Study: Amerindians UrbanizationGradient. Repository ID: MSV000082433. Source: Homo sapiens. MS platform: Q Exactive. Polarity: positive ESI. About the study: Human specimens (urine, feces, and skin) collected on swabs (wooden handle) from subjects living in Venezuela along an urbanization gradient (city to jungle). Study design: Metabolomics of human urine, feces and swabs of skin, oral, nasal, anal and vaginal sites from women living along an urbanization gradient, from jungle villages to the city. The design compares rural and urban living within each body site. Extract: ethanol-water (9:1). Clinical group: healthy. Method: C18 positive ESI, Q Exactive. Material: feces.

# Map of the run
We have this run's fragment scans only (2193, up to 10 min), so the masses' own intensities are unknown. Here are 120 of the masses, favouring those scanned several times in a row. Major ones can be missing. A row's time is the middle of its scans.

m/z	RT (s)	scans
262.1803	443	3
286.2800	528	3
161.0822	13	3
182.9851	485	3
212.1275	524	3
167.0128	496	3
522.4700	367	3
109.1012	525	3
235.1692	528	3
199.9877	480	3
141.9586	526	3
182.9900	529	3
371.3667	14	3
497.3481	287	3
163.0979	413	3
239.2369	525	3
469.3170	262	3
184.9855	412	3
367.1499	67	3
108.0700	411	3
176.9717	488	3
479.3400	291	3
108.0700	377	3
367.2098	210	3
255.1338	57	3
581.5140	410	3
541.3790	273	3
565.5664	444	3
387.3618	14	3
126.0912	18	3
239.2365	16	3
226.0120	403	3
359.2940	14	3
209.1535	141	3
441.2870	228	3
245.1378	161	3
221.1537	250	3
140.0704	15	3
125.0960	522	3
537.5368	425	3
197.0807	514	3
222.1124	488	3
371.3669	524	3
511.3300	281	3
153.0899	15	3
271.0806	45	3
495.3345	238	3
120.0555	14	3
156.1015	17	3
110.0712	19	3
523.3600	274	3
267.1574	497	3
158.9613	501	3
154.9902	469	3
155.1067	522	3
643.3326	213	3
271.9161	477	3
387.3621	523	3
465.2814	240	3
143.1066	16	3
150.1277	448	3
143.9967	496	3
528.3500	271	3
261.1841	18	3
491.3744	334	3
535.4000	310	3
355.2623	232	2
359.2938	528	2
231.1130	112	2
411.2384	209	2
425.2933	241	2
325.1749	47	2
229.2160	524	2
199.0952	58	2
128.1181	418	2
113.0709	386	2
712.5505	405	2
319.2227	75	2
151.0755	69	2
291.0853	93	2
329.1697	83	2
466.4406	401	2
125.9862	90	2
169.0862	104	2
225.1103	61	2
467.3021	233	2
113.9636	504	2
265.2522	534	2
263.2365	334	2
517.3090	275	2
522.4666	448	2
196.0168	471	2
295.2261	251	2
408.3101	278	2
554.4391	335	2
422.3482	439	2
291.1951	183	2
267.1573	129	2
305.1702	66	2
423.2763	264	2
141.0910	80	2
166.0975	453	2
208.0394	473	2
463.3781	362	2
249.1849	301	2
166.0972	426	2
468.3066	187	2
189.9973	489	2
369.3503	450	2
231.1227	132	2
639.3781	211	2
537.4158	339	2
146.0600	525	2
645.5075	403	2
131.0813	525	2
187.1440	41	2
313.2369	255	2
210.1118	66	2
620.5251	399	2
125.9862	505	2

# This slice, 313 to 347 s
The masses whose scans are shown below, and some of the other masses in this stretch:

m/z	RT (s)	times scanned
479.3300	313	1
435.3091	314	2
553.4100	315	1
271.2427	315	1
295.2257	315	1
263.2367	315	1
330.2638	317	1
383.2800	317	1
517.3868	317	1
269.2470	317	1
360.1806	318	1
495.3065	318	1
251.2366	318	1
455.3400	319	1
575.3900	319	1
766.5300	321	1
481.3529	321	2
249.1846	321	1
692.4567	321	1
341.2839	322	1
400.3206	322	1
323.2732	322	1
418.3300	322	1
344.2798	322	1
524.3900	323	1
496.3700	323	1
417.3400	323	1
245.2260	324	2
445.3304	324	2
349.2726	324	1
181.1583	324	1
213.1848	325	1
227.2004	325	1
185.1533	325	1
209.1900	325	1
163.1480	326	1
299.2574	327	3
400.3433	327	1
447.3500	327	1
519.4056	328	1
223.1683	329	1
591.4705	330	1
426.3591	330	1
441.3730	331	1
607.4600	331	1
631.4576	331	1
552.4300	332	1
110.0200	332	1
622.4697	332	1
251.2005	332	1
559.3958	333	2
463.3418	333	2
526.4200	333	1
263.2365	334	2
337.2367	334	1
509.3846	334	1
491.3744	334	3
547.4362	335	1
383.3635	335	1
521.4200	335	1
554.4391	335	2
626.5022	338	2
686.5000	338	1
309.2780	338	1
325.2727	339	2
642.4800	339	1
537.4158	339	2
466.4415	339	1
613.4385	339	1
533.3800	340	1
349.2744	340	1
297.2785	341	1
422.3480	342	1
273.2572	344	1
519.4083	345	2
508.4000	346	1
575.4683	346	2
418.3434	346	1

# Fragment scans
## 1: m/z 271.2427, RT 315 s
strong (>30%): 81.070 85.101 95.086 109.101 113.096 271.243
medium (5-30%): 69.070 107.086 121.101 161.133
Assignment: Composition C20H31+; not identified further. Confidence 1.00.
Fragment ions: m/z 271.243 C20H31+ (precursor); m/z 161.133 C12H17+; m/z 109.101 C8H13+; m/z 107.086 C8H11+; m/z 95.086 C7H11+; m/z 85.101 C6H13+; m/z 81.070 C6H9+; m/z 69.070 C5H9+

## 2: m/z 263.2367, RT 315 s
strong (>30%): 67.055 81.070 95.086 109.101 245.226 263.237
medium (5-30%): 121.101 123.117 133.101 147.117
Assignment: Composition C18H31O+; not identified further. Confidence 1.00. Class: Fatty Acyls.
Fragment ions: m/z 263.237 C18H31O+ (precursor); m/z 245.226 C18H29+ loss of H2O; m/z 147.117 C11H15+; m/z 123.117 C9H15+; m/z 109.101 C8H13+; m/z 95.086 C7H11+; m/z 81.070 C6H9+; m/z 67.055 C5H7+

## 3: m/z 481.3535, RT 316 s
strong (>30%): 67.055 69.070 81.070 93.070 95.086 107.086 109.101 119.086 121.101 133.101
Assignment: Ion C28H49O6+, likely [M+H]+ of C28H48O6; structure open. Confidence 0.72.
Fragment ions: m/z 119.086 C9H11+; m/z 109.101 C8H13+; m/z 107.086 C8H11+; m/z 95.086 C7H11+; m/z 93.070 C7H9+; m/z 81.070 C6H9+; m/z 69.070 C5H9+; m/z 67.055 C5H7+
Candidates for C28H48O6 [M+H]+, with the chance of each: Brassinolide, CC(C)C(C)C(O)C(O)C(C)C1CCC2C3COC(=O)C4CC(O)C(O)CC4(C)C3CCC12C: 0.06; CC1C=C(CCCCCCCCCCCCC(O)C2CCC(C3CCC(C(C)O)O3)O2)C(=O)O1: 0.04; not listed: 0.90

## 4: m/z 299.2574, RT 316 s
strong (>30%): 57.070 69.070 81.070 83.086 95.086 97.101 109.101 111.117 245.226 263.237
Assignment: Composition C18H35O3+; not identified further. Confidence 1.00.
Fragment ions: m/z 263.237 C18H31O+ loss of 2 H2O; m/z 245.226 C18H29+ loss of 3 H2O; m/z 111.117 C8H15+; m/z 109.101 C8H13+; m/z 97.101 C7H13+; m/z 95.086 C7H11+; m/z 83.086 C6H11+; m/z 81.070 C6H9+; m/z 69.070 C5H9+; m/z 57.070 C4H9+

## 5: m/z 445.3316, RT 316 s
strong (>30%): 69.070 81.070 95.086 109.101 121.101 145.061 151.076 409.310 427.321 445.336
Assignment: Comes out with scan 3, and the two masses fit one molecule, C28H48O6, as [M+H]+ there and [M+H-2H2O]+ here. From this scan alone: Neutral losses: H2O to 427.321, 2 H2O to 409.310. Small ions: 109.101 C8H13+, 95.086 C7H11+, 81.070 C6H9+, 69.070 C5H9+. No formula scored well. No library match.

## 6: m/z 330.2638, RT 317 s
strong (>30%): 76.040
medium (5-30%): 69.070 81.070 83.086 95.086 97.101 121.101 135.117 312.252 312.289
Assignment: [M+H]+ of 3-hydroxyhexadecanoyl glycine (C18H35NO4); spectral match. CCCCCCCCCCCCCC(O)CC(=O)NCC(=O)O Branching and double-bond position are not determined by this spectrum. Class: Organic acids and derivatives > Carboxylic acids and derivatives.
Fragment ions: m/z 312.252 C18H34NO3+ loss of H2O; m/z 97.101 C7H13+; m/z 95.086 C7H11+; m/z 83.086 C6H11+; m/z 81.070 C6H9+; m/z 76.040 C2H6NO2+; m/z 69.070 C5H9+

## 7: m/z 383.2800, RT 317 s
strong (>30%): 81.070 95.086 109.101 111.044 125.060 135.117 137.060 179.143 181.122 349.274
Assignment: Ion C22H39O5+, likely [M+H]+ of C22H38O5; structure open. Confidence 0.83.
Fragment ions: m/z 181.122 C11H17O2+; m/z 179.143 C12H19O+; m/z 137.060 C8H9O2+; m/z 125.060 C7H9O2+; m/z 111.044 C6H7O2+; m/z 109.101 C8H13+; m/z 95.086 C7H11+; m/z 81.070 C6H9+

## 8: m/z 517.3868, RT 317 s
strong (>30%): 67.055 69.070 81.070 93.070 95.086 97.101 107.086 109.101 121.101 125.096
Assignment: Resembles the [M+H-H2O]+ spectrum of Panaxatriol (CC1(C)CCCC(C)(C2CCC3(C)C2C(O)CC2C4(C)CCC(O)C(C)(C)C4C(O)CC23C)O1, m/z 459.3833); the precursor differs by +C2H2O2. (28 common, 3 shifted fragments) That gives C32H53O5+. The formula is firmer than the structure.
Fragment ions: m/z 109.101 C8H13+; m/z 107.086 C8H11+; m/z 95.086 C7H11+; m/z 93.070 C7H9+; m/z 81.070 C6H9+; m/z 69.070 C5H9+; m/z 67.055 C5H7+

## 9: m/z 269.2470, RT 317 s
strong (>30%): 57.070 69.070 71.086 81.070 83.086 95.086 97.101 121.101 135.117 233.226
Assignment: Composition C17H33O2+; not identified further. Confidence 1.00. Class: Fatty Acyls.
Fragment ions: m/z 233.226 C17H29+ loss of 2 H2O; m/z 97.101 C7H13+; m/z 95.086 C7H11+; m/z 83.086 C6H11+; m/z 81.070 C6H9+; m/z 71.086 C5H11+; m/z 69.070 C5H9+; m/z 57.070 C4H9+
Candidates for C17H34O3 [M+H-H2O]+, with the chance of each: methyl 7-hydroxyhexadecanoate, CCCCCCCCCC(O)CCCCCC(=O)OC: 0.07; methyl 10-hydroxyhexadecanoate, CCCCCCC(O)CCCCCCCCC(=O)OC: 0.07; methyl 8-hydroxyhexadecanoate, CCCCCCCCC(O)CCCCCCC(=O)OC: 0.06; methyl 6-hydroxyhexadecanoate, CCCCCCCCCCC(O)CCCCC(=O)OC: 0.05; methyl 9-hydroxyhexadecanoate, CCCCCCCC(O)CCCCCCCC(=O)OC: 0.03; not listed: 0.72

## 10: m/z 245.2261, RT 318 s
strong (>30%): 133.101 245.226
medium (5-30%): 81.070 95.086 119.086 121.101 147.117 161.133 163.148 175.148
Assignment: Composition C18H29+; not identified further. Confidence 1.00.
Fragment ions: m/z 245.226 C18H29+ (precursor); m/z 175.148 C13H19+ loss of C5H10; m/z 163.148 C12H19+ loss of C6H10; m/z 161.133 C12H17+ loss of C6H12; m/z 147.117 C11H15+ loss of C7H14; m/z 119.086 C9H11+; m/z 95.086 C7H11+; m/z 81.070 C6H9+

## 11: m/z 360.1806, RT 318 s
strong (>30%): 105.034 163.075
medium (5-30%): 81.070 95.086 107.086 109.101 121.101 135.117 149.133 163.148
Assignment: Ion C20H26NO5+, likely [M+NH4]+ of C20H22O5; structure open. Confidence 0.96. Class: Benzene and substituted derivatives.
Fragment ions: m/z 163.148 C12H19+; m/z 163.075 C10H11O2+; m/z 149.133 C11H17+; m/z 109.101 C8H13+; m/z 107.086 C8H11+; m/z 105.034 C7H5O+; m/z 95.086 C7H11+; m/z 81.070 C6H9+

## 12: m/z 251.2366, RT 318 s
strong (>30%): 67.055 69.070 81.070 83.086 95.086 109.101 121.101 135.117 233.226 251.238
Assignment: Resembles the [M+H-H2O]+ spectrum of FA 18:1 (m/z 265.2526); the precursor differs by -CH2. 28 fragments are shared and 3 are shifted. Ion formula C17H31O+. The link is tentative.
Fragment ions: m/z 251.238 C17H31O+ (precursor); m/z 233.226 C17H29+ loss of H2O; m/z 109.101 C8H13+; m/z 95.086 C7H11+; m/z 83.086 C6H11+; m/z 81.070 C6H9+; m/z 69.070 C5H9+; m/z 67.055 C5H7+

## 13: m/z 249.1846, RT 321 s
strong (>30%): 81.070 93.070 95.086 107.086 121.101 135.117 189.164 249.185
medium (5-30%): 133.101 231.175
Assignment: Composition C16H25O2+; not identified further. Confidence 1.00.
Fragment ions: m/z 249.185 C16H25O2+ (precursor); m/z 231.175 C16H23O+ loss of H2O; m/z 189.164 C14H21+ loss of C2H4O2; m/z 107.086 C8H11+; m/z 95.086 C7H11+; m/z 93.070 C7H9+; m/z 81.070 C6H9+

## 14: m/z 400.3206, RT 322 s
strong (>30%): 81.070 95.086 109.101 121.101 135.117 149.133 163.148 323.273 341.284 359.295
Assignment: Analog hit: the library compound | CC(CCC(=O)O)C1CCC2C3CCC4CC(NCC(=O)O)CCC4(C)C3CCC12C | [M+H]+ | delta -34.0055 | -H2O2. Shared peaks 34, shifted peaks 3. Formula C26H41NO2, [M+H]+. Suggests H2O2 fewer. The formula is firmer than the structure.
Fragment ions: m/z 359.295 C24H39O2+ loss of C2H3N; m/z 341.284 C24H37O+ loss of C2H5NO; m/z 323.273 C24H35+ loss of C2H7NO2; m/z 163.148 C12H19+; m/z 149.133 C11H17+; m/z 109.101 C8H13+; m/z 95.086 C7H11+; m/z 81.070 C6H9+

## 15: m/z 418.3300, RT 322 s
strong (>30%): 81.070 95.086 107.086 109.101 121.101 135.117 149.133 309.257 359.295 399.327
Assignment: Composition C26H44NO3+; not identified further. Confidence 0.98. Class: Steroids and steroid derivatives.
Fragment ions: m/z 359.295 C24H39O2+ loss of C2H5NO; m/z 309.257 C23H33+; m/z 149.133 C11H17+; m/z 109.101 C8H13+; m/z 107.086 C8H11+; m/z 95.086 C7H11+; m/z 81.070 C6H9+

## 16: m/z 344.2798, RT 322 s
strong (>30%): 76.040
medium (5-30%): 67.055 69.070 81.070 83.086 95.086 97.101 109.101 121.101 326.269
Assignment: Composition C19H38NO4+; not identified further. Confidence 1.00. Class: Carboxylic acids and derivatives.
Fragment ions: m/z 326.269 C19H36NO3+ loss of H2O; m/z 109.101 C8H13+; m/z 97.101 C7H13+; m/z 95.086 C7H11+; m/z 83.086 C6H11+; m/z 81.070 C6H9+; m/z 76.040 C2H6NO2+; m/z 69.070 C5H9+; m/z 67.055 C5H7+

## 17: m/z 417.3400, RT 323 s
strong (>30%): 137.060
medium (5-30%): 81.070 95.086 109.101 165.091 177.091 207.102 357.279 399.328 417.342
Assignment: Neutral losses: H2O to 399.328. Small ions: 109.101 C8H13+, 95.086 C7H11+, 81.070 C6H9+. Tentative formulas, best first: C24H49O3S+ 0.38. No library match.

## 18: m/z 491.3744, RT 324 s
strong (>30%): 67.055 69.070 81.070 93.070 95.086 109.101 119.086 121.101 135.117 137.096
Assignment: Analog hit: Panaxatriol | CC1(C)CCCC(C)(C2CCC3(C)C2C(O)CC2C4(C)CCC(O)C(C)(C)C4C(O)CC23C)O1 | [M+H]+ | delta +13.9793 | +O -H2. (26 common, 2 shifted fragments) So [M+H]+ of C30H50O5. Treat the relationship as a lead only.
Fragment ions: m/z 137.096 C9H13O+; m/z 119.086 C9H11+; m/z 109.101 C8H13+; m/z 95.086 C7H11+; m/z 93.070 C7H9+; m/z 81.070 C6H9+; m/z 69.070 C5H9+; m/z 67.055 C5H7+

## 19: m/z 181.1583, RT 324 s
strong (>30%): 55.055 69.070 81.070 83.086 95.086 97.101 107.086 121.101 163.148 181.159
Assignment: Composition C12H21O+; not identified further. Confidence 1.00.
Fragment ions: m/z 181.159 C12H21O+ (precursor); m/z 163.148 C12H19+ loss of H2O; m/z 107.086 C8H11+ loss of C4H10O; m/z 97.101 C7H13+ loss of C5H8O; m/z 95.086 C7H11+ loss of C5H10O; m/z 83.086 C6H11+ loss of C6H10O; m/z 81.070 C6H9+; m/z 69.070 C5H9+; m/z 55.055 C4H7+

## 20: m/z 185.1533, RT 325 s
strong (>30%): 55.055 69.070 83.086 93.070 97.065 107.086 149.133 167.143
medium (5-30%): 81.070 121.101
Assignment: Likely delta-Undecalactone, CCCCCCC1CCCC(=O)O1 or a close isomer (C11H20O2, [M+H]+). Confidence 0.80.
Fragment ions: m/z 167.143 C11H19O+ loss of H2O; m/z 149.133 C11H17+ loss of 2 H2O; m/z 107.086 C8H11+; m/z 97.065 C6H9O+ loss of C5H12O; m/z 93.070 C7H9+; m/z 83.086 C6H11+; m/z 81.070 C6H9+; m/z 69.070 C5H9+; m/z 55.055 C4H7+
Candidates, with the chance of each: delta-Undecalactone, CCCCCCC1CCCC(=O)O1 as [M+H]+: 0.22; 11-hydroxyundecanoic acid, O=C(O)CCCCCCCCCCO as [M+H-H2O]+: 0.06; CCCCCCC1(C)CCC(=O)O1 as [M+H]+: 0.04; not listed: 0.68

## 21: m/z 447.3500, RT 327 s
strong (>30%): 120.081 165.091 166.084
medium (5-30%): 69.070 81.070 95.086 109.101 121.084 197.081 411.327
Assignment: Small ions: 120.081 C8H10N+, 109.101 C8H13+, 95.086 C7H11+, 81.070 C6H9+, 69.070 C5H9+. Often a marker: 120.081 (phenylalanine immonium); isomers are possible. No formula scored well. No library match.

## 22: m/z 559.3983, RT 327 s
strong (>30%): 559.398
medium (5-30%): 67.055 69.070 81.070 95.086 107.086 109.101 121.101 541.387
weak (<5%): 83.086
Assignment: Best ion formula, uncertain: C32H56NaO6+. Confidence 0.74.
Fragment ions: m/z 559.398 C32H56NaO6+ (precursor); m/z 541.387 C32H54NaO5+ loss of H2O; m/z 109.101 C8H13+; m/z 107.086 C8H11+; m/z 95.086 C7H11+; m/z 83.086 C6H11+; m/z 81.070 C6H9+; m/z 69.070 C5H9+; m/z 67.055 C5H7+

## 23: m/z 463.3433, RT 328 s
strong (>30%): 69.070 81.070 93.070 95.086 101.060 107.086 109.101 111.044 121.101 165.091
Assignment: Best ion formula, uncertain: C28H47O5+. This scan alone may not settle the call. Confidence 0.67.
Fragment ions: m/z 165.091 C10H13O2+; m/z 111.044 C6H7O2+; m/z 109.101 C8H13+; m/z 107.086 C8H11+; m/z 101.060 C5H9O2+; m/z 95.086 C7H11+; m/z 93.070 C7H9+; m/z 81.070 C6H9+; m/z 69.070 C5H9+

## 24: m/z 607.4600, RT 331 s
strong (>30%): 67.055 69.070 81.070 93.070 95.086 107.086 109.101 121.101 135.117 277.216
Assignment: Best ion formula, uncertain: C36H63O7+. Another ion of the same compound would help confirm this. Confidence 0.64.
Fragment ions: m/z 277.216 C18H29O2+; m/z 109.101 C8H13+; m/z 107.086 C8H11+; m/z 95.086 C7H11+; m/z 93.070 C7H9+; m/z 81.070 C6H9+; m/z 69.070 C5H9+; m/z 67.055 C5H7+

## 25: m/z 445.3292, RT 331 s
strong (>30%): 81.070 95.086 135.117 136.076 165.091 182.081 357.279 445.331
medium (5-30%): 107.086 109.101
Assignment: This mass peaks at the same time as that of scan 3, and together they fit one molecule, C28H48O6, as [M+H]+ there and [M+H-2H2O]+ here. So this ion is probably C28H45O4+.
Fragment ions: m/z 445.331 C28H45O4+ (precursor); m/z 357.279 C24H37O2+ loss of C4H8O2; m/z 165.091 C10H13O2+; m/z 109.101 C8H13+; m/z 107.086 C8H11+; m/z 95.086 C7H11+; m/z 81.070 C6H9+

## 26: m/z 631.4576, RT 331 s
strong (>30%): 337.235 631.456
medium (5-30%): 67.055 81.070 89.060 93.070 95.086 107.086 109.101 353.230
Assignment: Ion C36H64NaO7+, likely [M+Na]+ of C36H64O7; structure open. Another ion of the same compound would help confirm this. Confidence 0.77.
Fragment ions: m/z 631.456 C36H64NaO7+ (precursor); m/z 353.230 C18H34NaO5+; m/z 337.235 C18H34NaO4+; m/z 109.101 C8H13+; m/z 107.086 C8H11+; m/z 95.086 C7H11+; m/z 93.070 C7H9+; m/z 81.070 C6H9+; m/z 67.055 C5H7+

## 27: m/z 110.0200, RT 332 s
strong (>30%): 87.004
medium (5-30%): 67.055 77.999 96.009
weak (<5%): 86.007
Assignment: Reads as inorganic or metal-containing ion. This scan alone may not settle the call. Confidence 0.90.

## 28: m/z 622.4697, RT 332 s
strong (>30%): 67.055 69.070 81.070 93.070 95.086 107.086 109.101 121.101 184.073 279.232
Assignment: Small ions: 109.101 C8H13+, 107.086 C8H11+, 95.086 C7H11+, 93.070 C7H9+, 81.070 C6H9+, 69.070 C5H9+, 67.055 C5H7+. No formula scored well. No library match.

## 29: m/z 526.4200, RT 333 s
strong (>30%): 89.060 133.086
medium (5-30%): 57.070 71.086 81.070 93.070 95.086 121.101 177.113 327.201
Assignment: Small ions: 95.086 C7H11+, 93.070 C7H9+, 89.060 C4H9O2+, 81.070 C6H9+, 71.086 C5H11+, 57.070 C4H9+. Often a marker: 89.060 (polyethylene glycol unit); isomers are possible. No formula scored well. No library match.

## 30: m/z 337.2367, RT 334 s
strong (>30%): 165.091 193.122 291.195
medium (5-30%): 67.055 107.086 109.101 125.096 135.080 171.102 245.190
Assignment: Tentatively the lipid FA 18:4;O2 ethyl ester (C20H32O4, [M+H]+). Confidence 0.51.
Fragment ions: m/z 291.195 C18H27O3+ loss of C2H6O; m/z 245.190 C17H25O+ loss of C3H8O3; m/z 193.122 C12H17O2+; m/z 171.102 C9H15O3+; m/z 165.091 C10H13O2+; m/z 135.080 C9H11O+; m/z 125.096 C8H13O+; m/z 109.101 C8H13+; m/z 107.086 C8H11+; m/z 67.055 C5H7+

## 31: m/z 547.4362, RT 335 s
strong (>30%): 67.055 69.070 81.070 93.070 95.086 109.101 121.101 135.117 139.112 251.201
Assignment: Best ion formula, uncertain: C34H59O5+.
Fragment ions: m/z 251.201 C16H27O2+; m/z 139.112 C9H15O+; m/z 109.101 C8H13+; m/z 95.086 C7H11+; m/z 93.070 C7H9+; m/z 81.070 C6H9+; m/z 69.070 C5H9+; m/z 67.055 C5H7+

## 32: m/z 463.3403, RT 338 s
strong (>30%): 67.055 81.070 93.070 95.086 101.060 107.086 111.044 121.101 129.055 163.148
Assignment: Tentative formulas, best first: C28H47O5+ 0.89. Under C28H47O5+: assigned product ions: 163.148 C12H19+, 129.055 C6H9O3+, 111.044 C6H7O2+, 107.086 C8H11+, 101.060 C5H9O2+, 95.086 C7H11+, 93.070 C7H9+, 81.070 C6H9+, 67.055 C5H7+. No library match. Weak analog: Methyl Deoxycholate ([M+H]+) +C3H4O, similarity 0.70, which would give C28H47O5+.

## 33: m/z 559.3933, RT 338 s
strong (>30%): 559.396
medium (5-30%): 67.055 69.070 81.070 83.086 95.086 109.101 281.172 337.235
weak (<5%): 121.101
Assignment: Best ion formula, uncertain: C32H56NaO6+. Confidence 0.60.
Fragment ions: m/z 559.396 C32H56NaO6+ (precursor); m/z 337.235 C18H34NaO4+; m/z 281.172 C14H26NaO4+; m/z 109.101 C8H13+; m/z 95.086 C7H11+; m/z 83.086 C6H11+; m/z 81.070 C6H9+; m/z 69.070 C5H9+; m/z 67.055 C5H7+

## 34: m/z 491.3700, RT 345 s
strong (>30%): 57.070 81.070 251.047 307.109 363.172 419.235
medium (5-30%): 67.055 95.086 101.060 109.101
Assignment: Best ion formula, uncertain: C30H51O5+. Another ion of the same compound would help confirm this. Confidence 0.51.
Fragment ions: m/z 109.101 C8H13+; m/z 101.060 C5H9O2+; m/z 95.086 C7H11+; m/z 81.070 C6H9+; m/z 67.055 C5H7+; m/z 57.070 C4H9+

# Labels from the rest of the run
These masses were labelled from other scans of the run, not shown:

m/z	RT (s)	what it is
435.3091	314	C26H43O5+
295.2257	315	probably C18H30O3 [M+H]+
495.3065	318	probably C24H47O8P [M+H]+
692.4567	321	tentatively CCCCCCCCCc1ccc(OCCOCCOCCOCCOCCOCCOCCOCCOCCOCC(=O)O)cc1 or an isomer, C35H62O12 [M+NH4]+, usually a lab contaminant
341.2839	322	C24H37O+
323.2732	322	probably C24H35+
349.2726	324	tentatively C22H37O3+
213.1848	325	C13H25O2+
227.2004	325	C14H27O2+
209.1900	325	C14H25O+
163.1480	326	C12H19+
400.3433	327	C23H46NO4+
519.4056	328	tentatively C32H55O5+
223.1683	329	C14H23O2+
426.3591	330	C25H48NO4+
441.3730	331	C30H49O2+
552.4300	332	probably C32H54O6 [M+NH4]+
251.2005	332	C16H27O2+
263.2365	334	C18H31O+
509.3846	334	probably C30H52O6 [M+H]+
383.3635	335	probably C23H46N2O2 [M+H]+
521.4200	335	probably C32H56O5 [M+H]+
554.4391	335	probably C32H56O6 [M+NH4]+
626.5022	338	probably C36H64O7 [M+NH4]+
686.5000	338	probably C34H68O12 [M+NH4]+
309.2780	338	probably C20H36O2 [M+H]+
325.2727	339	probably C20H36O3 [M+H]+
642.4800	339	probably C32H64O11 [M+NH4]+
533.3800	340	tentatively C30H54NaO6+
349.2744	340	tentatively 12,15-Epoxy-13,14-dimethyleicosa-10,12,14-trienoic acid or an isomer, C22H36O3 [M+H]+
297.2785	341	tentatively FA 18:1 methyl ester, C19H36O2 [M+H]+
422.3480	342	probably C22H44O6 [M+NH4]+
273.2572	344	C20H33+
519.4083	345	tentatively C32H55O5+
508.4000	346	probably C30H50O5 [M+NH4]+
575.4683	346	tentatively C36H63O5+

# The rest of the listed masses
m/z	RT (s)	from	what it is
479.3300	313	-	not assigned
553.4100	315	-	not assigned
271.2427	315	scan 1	C20H31+
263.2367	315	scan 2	C18H31O+
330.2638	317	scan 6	putatively 3-hydroxyhexadecanoyl glycine or an isomer, C18H35NO4 [M+H]+
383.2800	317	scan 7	probably C22H38O5 [M+H]+
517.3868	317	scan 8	C32H53O5+
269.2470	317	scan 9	C17H33O2+
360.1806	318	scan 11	probably C20H22O5 [M+NH4]+
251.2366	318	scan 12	C17H31O+
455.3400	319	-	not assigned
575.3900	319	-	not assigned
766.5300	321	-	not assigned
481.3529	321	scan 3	probably C28H48O6 [M+H]+
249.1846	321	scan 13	C16H25O2+
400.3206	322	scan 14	probably C26H41NO2 [M+H]+
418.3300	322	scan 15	C26H44NO3+
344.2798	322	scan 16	C19H38NO4+
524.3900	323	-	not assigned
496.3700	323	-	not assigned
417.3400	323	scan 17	not assigned
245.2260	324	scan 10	C18H29+
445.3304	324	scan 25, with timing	probably [M+H-2H2O]+ of the molecule that gives 481.3529 (C28H48O6)
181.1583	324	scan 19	C12H21O+
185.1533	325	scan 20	likely delta-Undecalactone or an isomer, C11H20O2 [M+H]+
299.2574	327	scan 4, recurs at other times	C18H35O3+ (perhaps background, or a peak's tail)
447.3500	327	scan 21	not assigned
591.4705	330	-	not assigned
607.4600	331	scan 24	tentatively C36H63O7+
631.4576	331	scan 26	probably C36H64O7 [M+Na]+
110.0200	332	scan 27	probably an inorganic or metal-containing ion
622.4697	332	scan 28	not assigned
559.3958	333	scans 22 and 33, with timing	probably [M+Na]+ of the molecule that gives 554.4391 (C32H56O6)
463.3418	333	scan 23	tentatively C28H47O5+
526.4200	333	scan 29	not assigned
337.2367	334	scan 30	tentatively FA 18:4;O2 ethyl ester, C20H32O4 [M+H]+
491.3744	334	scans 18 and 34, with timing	probably [M+H-H2O]+ of the molecule that gives 509.3846 (C30H52O6)
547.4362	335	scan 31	tentatively C34H59O5+
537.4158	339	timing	probably [M+H]+ of the molecule that gives 554.4391 (C32H56O6)
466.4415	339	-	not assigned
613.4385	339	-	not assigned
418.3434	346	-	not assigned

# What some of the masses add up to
- At 321 s, 2 masses probably come from one molecule, C28H48O6: 481.3529 [M+H]+ and 445.3304 [M+H-2H2O]+.
- At 334 s, 2 masses probably come from one molecule, C30H52O6: 509.3846 [M+H]+ and 491.3744 [M+H-H2O]+.
- At 335 s, 3 masses probably come from one molecule, C32H56O6: 554.4391 [M+NH4]+, 537.4158 [M+H]+ and 559.3958 [M+Na]+.